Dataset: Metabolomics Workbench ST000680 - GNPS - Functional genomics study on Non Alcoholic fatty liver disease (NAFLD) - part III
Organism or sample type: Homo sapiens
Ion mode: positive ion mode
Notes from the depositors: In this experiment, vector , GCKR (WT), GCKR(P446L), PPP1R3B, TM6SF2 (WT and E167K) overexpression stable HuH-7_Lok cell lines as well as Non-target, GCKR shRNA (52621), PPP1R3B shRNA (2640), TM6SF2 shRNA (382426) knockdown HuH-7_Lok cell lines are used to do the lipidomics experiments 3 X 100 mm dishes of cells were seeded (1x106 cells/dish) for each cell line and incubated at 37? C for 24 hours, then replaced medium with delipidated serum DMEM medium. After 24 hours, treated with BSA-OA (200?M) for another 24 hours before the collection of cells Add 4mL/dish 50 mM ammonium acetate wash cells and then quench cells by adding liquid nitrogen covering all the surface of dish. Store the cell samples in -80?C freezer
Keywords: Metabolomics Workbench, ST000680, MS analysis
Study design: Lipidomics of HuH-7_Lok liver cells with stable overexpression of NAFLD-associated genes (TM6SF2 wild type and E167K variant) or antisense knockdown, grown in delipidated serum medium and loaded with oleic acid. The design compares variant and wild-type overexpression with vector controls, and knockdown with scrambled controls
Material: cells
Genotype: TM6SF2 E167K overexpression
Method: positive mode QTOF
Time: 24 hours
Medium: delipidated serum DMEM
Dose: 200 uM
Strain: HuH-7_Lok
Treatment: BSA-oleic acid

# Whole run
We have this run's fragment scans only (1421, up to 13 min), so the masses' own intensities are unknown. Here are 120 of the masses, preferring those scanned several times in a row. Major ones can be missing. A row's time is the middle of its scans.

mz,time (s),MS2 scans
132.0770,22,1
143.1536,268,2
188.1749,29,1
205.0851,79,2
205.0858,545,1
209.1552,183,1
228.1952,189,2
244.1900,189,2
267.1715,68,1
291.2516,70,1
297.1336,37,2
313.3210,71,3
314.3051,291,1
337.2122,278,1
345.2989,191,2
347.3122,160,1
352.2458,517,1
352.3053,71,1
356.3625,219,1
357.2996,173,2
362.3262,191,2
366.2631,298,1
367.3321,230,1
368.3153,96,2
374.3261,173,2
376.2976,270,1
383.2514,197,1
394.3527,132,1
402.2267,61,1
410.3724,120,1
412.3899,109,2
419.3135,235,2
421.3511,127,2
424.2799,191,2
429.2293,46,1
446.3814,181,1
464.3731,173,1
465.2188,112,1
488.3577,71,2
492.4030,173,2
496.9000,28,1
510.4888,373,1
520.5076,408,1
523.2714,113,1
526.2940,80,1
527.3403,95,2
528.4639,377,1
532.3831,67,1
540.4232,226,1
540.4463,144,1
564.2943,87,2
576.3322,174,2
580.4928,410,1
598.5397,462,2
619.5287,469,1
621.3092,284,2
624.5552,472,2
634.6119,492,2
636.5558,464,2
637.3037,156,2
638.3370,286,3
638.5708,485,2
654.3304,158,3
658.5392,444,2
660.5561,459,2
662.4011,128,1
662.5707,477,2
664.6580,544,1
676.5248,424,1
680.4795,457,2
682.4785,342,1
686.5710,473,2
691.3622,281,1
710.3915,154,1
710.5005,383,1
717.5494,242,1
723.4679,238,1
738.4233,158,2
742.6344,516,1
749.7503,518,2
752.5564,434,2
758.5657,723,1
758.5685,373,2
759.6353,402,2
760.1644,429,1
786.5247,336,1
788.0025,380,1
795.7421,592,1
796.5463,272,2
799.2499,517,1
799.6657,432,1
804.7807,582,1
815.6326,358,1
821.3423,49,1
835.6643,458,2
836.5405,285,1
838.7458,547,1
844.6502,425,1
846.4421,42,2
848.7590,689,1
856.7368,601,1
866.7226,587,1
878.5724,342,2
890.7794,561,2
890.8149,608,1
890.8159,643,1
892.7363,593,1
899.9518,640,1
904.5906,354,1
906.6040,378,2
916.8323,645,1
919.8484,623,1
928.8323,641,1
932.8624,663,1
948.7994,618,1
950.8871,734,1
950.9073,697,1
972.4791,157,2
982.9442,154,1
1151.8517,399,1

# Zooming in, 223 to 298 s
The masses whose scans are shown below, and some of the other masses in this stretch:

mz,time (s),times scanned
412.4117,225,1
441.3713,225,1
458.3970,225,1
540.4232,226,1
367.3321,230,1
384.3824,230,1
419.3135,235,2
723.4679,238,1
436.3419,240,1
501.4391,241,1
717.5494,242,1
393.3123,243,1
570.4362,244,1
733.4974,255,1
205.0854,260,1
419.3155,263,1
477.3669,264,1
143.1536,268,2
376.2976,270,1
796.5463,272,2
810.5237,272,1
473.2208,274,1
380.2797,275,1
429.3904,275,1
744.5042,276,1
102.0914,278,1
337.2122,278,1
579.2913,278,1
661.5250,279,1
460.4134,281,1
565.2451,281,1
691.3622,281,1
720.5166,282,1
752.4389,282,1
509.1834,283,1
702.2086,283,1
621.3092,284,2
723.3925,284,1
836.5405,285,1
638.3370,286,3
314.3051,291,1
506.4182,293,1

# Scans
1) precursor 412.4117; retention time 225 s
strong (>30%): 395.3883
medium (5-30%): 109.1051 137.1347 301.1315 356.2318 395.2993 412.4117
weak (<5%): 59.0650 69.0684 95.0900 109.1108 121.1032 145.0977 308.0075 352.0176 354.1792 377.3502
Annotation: Formula candidates: C26H54NO2+ 0.31.

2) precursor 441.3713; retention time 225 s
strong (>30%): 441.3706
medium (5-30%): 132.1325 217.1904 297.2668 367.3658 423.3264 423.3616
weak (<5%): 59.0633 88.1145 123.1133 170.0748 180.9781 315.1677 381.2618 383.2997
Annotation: Tentative composition C30H49O2+.

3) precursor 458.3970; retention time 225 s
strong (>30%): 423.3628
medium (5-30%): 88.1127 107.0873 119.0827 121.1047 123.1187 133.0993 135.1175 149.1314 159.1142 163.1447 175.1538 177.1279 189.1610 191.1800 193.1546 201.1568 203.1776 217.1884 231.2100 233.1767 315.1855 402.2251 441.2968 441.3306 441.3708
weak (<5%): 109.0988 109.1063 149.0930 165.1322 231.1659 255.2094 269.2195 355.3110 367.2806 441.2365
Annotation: Neutral losses: NH3 to 441.3708. Formula candidates: C30H52NO2+ 0.75. If right, neutral C30H51NO2, [M+H]+. Under C30H52NO2+: fragment formulas: 441.3708 C30H49O2+, 423.3628 C30H47O+, 255.2094 C19H27+, 231.2100 C17H27+, 191.1800 C14H23+, 177.1279 C12H17O+, 149.1314 C11H17+, 135.1175 C10H15+, 88.1127 C5H14N+.

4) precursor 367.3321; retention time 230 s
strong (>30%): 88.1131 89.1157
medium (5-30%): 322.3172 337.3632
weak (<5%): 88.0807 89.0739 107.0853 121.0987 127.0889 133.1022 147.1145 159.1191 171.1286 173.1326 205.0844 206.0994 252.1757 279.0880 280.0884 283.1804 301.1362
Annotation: Tentative composition C22H43N2O2+. This ion alone may not settle the call. (p = 0.63).
Peaks:
- 88.1131 = C5H14N+

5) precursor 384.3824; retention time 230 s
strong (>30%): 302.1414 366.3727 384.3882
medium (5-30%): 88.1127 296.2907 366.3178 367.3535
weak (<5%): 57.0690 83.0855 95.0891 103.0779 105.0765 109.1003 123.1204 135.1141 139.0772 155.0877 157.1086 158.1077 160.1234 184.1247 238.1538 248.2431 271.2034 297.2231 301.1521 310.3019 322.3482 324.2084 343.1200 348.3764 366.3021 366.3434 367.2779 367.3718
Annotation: Ion formula C24H50NO2+; adduct and structure open.

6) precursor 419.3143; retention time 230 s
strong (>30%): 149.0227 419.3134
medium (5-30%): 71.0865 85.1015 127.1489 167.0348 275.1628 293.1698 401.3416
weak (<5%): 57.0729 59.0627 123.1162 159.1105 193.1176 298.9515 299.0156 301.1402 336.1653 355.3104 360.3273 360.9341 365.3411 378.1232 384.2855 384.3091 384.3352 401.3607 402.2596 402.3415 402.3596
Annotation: Likely Diisononyl phthalate, CC(C)CCCCCCOC(=O)c1ccccc1C(=O)OCCCCCCC(C)C or a close isomer (C26H42O4, [M+H]+). (p = 0.75). Likely class: Benzene and substituted derivatives.
Peaks:
- 419.3134 = C26H43O4+ precursor
- 275.1628 = C17H23O3+ (C9H20O lost)
- 167.0348 = C8H7O4+
- 149.0227 = C8H5O3+
- 127.1489 = C9H19+
- 85.1015 = C6H13+
- 71.0865 = C5H11+

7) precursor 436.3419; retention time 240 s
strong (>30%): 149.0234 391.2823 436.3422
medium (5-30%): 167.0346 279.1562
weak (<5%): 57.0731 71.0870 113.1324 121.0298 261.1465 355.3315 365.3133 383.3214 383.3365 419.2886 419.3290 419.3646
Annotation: C26H46NO4+; most likely C26H42O4 as [M+NH4]+. No structure assigned. (p = 0.94). Likely class: Benzene and substituted derivatives.
Peaks:
- 436.3422 = C26H46NO4+ precursor
- 391.2823 = C24H39O4+ (C2H7N lost)
- 167.0346 = C8H7O4+
- 149.0234 = C8H5O3+
- 113.1324 = C8H17+

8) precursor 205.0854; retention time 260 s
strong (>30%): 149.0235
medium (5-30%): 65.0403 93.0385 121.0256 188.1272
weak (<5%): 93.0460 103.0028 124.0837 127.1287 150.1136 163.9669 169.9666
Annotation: Likely Monobutyl phthalate, CCCCOC(=O)c1ccccc1C(=O)O or a close isomer (C12H14O4, [M+H-H2O]+). (p = 0.81). Likely class: Benzene and substituted derivatives.
Peaks:
- 149.0235 = C8H5O3+ (C4H8 lost)
Chance of each structure for C12H14O4 [M+H-H2O]+:
- Monobutyl phthalate, CCCCOC(=O)c1ccccc1C(=O)O, p=0.39
- not listed, p=0.61

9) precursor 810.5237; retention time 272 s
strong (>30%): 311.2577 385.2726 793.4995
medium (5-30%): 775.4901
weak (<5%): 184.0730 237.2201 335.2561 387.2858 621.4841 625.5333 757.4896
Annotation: C44H77NO10P+; most likely C44H73O10P as [M+NH4]+. No structure assigned. (p = 0.98). Likely class: Glycerophospholipids.
Peaks:
- 793.4995 = C44H74O10P+ (NH3 lost)
- 775.4901 = C44H72O9P+ (H2O + NH3 lost)
- 311.2577 = C19H35O3+

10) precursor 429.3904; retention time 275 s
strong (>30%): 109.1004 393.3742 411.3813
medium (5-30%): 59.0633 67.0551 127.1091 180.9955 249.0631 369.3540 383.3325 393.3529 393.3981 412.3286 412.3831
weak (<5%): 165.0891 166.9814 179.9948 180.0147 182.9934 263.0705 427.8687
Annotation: Tentative composition C26H53O4+. This ion alone may not settle the call. (p = 0.52).
Peaks:
- 411.3813 = C26H51O3+ (H2O lost)
- 393.3742 = C26H49O2+ (2 H2O lost)
- 109.1004 = C8H13+
- 67.0551 = C5H7+

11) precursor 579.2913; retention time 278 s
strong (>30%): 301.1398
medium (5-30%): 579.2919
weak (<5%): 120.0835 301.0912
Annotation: Ion formula C32H44NaO8+; adduct and structure open. (p = 0.93).
Peaks:
- 579.2919 = C32H44NaO8+ precursor
- 301.1398 = C16H22NaO4+

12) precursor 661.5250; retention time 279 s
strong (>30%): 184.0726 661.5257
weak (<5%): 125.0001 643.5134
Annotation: C36H74N2O6P+; most likely C36H73N2O6P as [M+H]+. No structure assigned. (p = 0.99). Likely class: Sphingolipids.
Peaks:
- 661.5257 = C36H74N2O6P+ precursor
- 184.0726 = C5H15NO4P+

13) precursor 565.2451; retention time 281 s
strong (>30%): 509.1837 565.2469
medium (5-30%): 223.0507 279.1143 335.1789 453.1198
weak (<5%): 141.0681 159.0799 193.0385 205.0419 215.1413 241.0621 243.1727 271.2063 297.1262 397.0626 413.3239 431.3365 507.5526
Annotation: Tentative composition C29H43O7P2+. (p = 0.58).
Peaks:
- 565.2469 = C29H43O7P2+ precursor
- 509.1837 = C25H35O7P2+ (C4H8 lost)
- 453.1198 = C21H27O7P2+ (C8H16 lost)
- 279.1143 = C15H20O3P+
- 271.2063 = C19H27O+

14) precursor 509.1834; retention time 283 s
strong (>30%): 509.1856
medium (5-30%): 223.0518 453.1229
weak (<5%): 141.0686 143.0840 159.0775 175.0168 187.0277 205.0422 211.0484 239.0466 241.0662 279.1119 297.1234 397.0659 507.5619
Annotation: Reads as metal adduct ion. (p = 0.66)

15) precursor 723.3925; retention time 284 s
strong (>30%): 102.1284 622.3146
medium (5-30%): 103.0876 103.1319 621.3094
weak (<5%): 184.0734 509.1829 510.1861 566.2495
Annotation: Small ions: 103.0876 C4H11N2O+, 102.1284 C6H16N+.

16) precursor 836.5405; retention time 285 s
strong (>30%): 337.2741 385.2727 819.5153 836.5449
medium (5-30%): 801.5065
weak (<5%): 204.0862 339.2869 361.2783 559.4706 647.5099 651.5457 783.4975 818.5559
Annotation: C46H79NO10P+; most likely C46H75O10P as [M+NH4]+. No structure assigned. (p = 0.99). Likely class: Glycerophospholipids.
Peaks:
- 836.5449 = C46H79NO10P+ precursor
- 819.5153 = C46H76O10P+ (NH3 lost)
- 801.5065 = C46H74O9P+ (H2O + NH3 lost)
- 337.2741 = C21H37O3+

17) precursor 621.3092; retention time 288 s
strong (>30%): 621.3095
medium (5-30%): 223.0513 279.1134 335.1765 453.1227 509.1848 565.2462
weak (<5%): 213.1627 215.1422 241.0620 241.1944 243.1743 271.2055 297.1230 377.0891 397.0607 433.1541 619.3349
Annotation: C33H51O7P2+; most likely C33H50O7P2 as [M+H]+. No structure assigned. (p = 0.94). Likely class: Benzene and substituted derivatives.
Peaks:
- 621.3095 = C33H51O7P2+ precursor
- 565.2462 = C29H43O7P2+ (C4H8 lost)
- 509.1848 = C25H35O7P2+ (C8H16 lost)
- 453.1227 = C21H27O7P2+ (C12H24 lost)
- 433.1541 = C19H31O7P2+ (C14H20 lost)
- 397.0607 = C17H19O7P2+
- 271.2055 = C19H27O+
- 223.0513 = C11H12O3P+
- 215.1422 = C15H19O+

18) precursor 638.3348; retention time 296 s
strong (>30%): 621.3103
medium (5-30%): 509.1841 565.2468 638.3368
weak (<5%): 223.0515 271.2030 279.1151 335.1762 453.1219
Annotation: Elutes with scan 17, and together they fit one molecule, C33H50O7P2, as [M+H]+ there and [M+NH4]+ here. So this ion is probably C33H54NO7P2+.
Peaks:
- 638.3368 = C33H54NO7P2+ precursor
- 621.3103 = C33H51O7P2+ (NH3 lost)
- 565.2468 = C29H43O7P2+ (C4H11N lost)
- 509.1841 = C25H35O7P2+ (C8H19N lost)
- 453.1219 = C21H27O7P2+ (C12H27N lost)
Chance of each structure for C33H50O7P2 [M+NH4]+:
- CC(C)(C)c1ccc(OP2OCC3(CO2)COP(=O)(Oc2ccc(C(C)(C)C)cc2C(C)(C)C)OC3)c(C(C)(C)C)c1, p=0.39
- not listed, p=0.61

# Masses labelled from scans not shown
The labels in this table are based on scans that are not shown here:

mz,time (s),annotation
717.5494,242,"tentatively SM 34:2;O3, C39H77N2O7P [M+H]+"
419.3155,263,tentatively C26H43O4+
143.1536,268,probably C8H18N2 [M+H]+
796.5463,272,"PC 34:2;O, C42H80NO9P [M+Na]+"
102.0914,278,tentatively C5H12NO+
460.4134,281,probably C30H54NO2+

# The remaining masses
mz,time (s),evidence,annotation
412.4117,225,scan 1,unknown
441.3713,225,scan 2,tentatively C30H49O2+
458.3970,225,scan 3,unknown
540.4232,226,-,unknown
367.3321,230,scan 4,tentatively C22H43N2O2+
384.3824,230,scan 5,probably C24H50NO2+
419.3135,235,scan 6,"likely Diisononyl phthalate or an isomer, C26H42O4 [M+H]+, usually a lab contaminant"
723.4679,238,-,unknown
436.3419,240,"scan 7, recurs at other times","probably C26H42O4 [M+NH4]+ (perhaps background, or a peak's tail)"
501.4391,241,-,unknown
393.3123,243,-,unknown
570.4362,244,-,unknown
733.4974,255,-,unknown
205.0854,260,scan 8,"likely Monobutyl phthalate or an isomer, C12H14O4 [M+H-H2O]+, usually a lab contaminant"
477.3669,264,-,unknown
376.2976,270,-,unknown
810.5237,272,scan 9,probably C44H73O10P [M+NH4]+
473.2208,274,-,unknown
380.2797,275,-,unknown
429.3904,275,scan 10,tentatively C26H53O4+
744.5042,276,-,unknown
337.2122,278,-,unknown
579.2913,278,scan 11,C32H44NaO8+
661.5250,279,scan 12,probably C36H73N2O6P [M+H]+
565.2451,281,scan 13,tentatively C29H43O7P2+
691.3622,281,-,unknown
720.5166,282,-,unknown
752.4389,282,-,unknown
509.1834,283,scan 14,probably a metal adduct ion
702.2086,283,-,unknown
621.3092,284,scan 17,probably C33H50O7P2 [M+H]+
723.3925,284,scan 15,unknown
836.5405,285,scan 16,probably C46H75O10P [M+NH4]+
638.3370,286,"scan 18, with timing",probably [M+NH4]+ of the molecule that gives 621.3092 (C33H50O7P2)
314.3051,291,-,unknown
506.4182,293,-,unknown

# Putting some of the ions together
- At 284 s, 2 masses probably come from one molecule, C33H50O7P2: 621.3092 [M+H]+ and 638.3370 [M+NH4]+.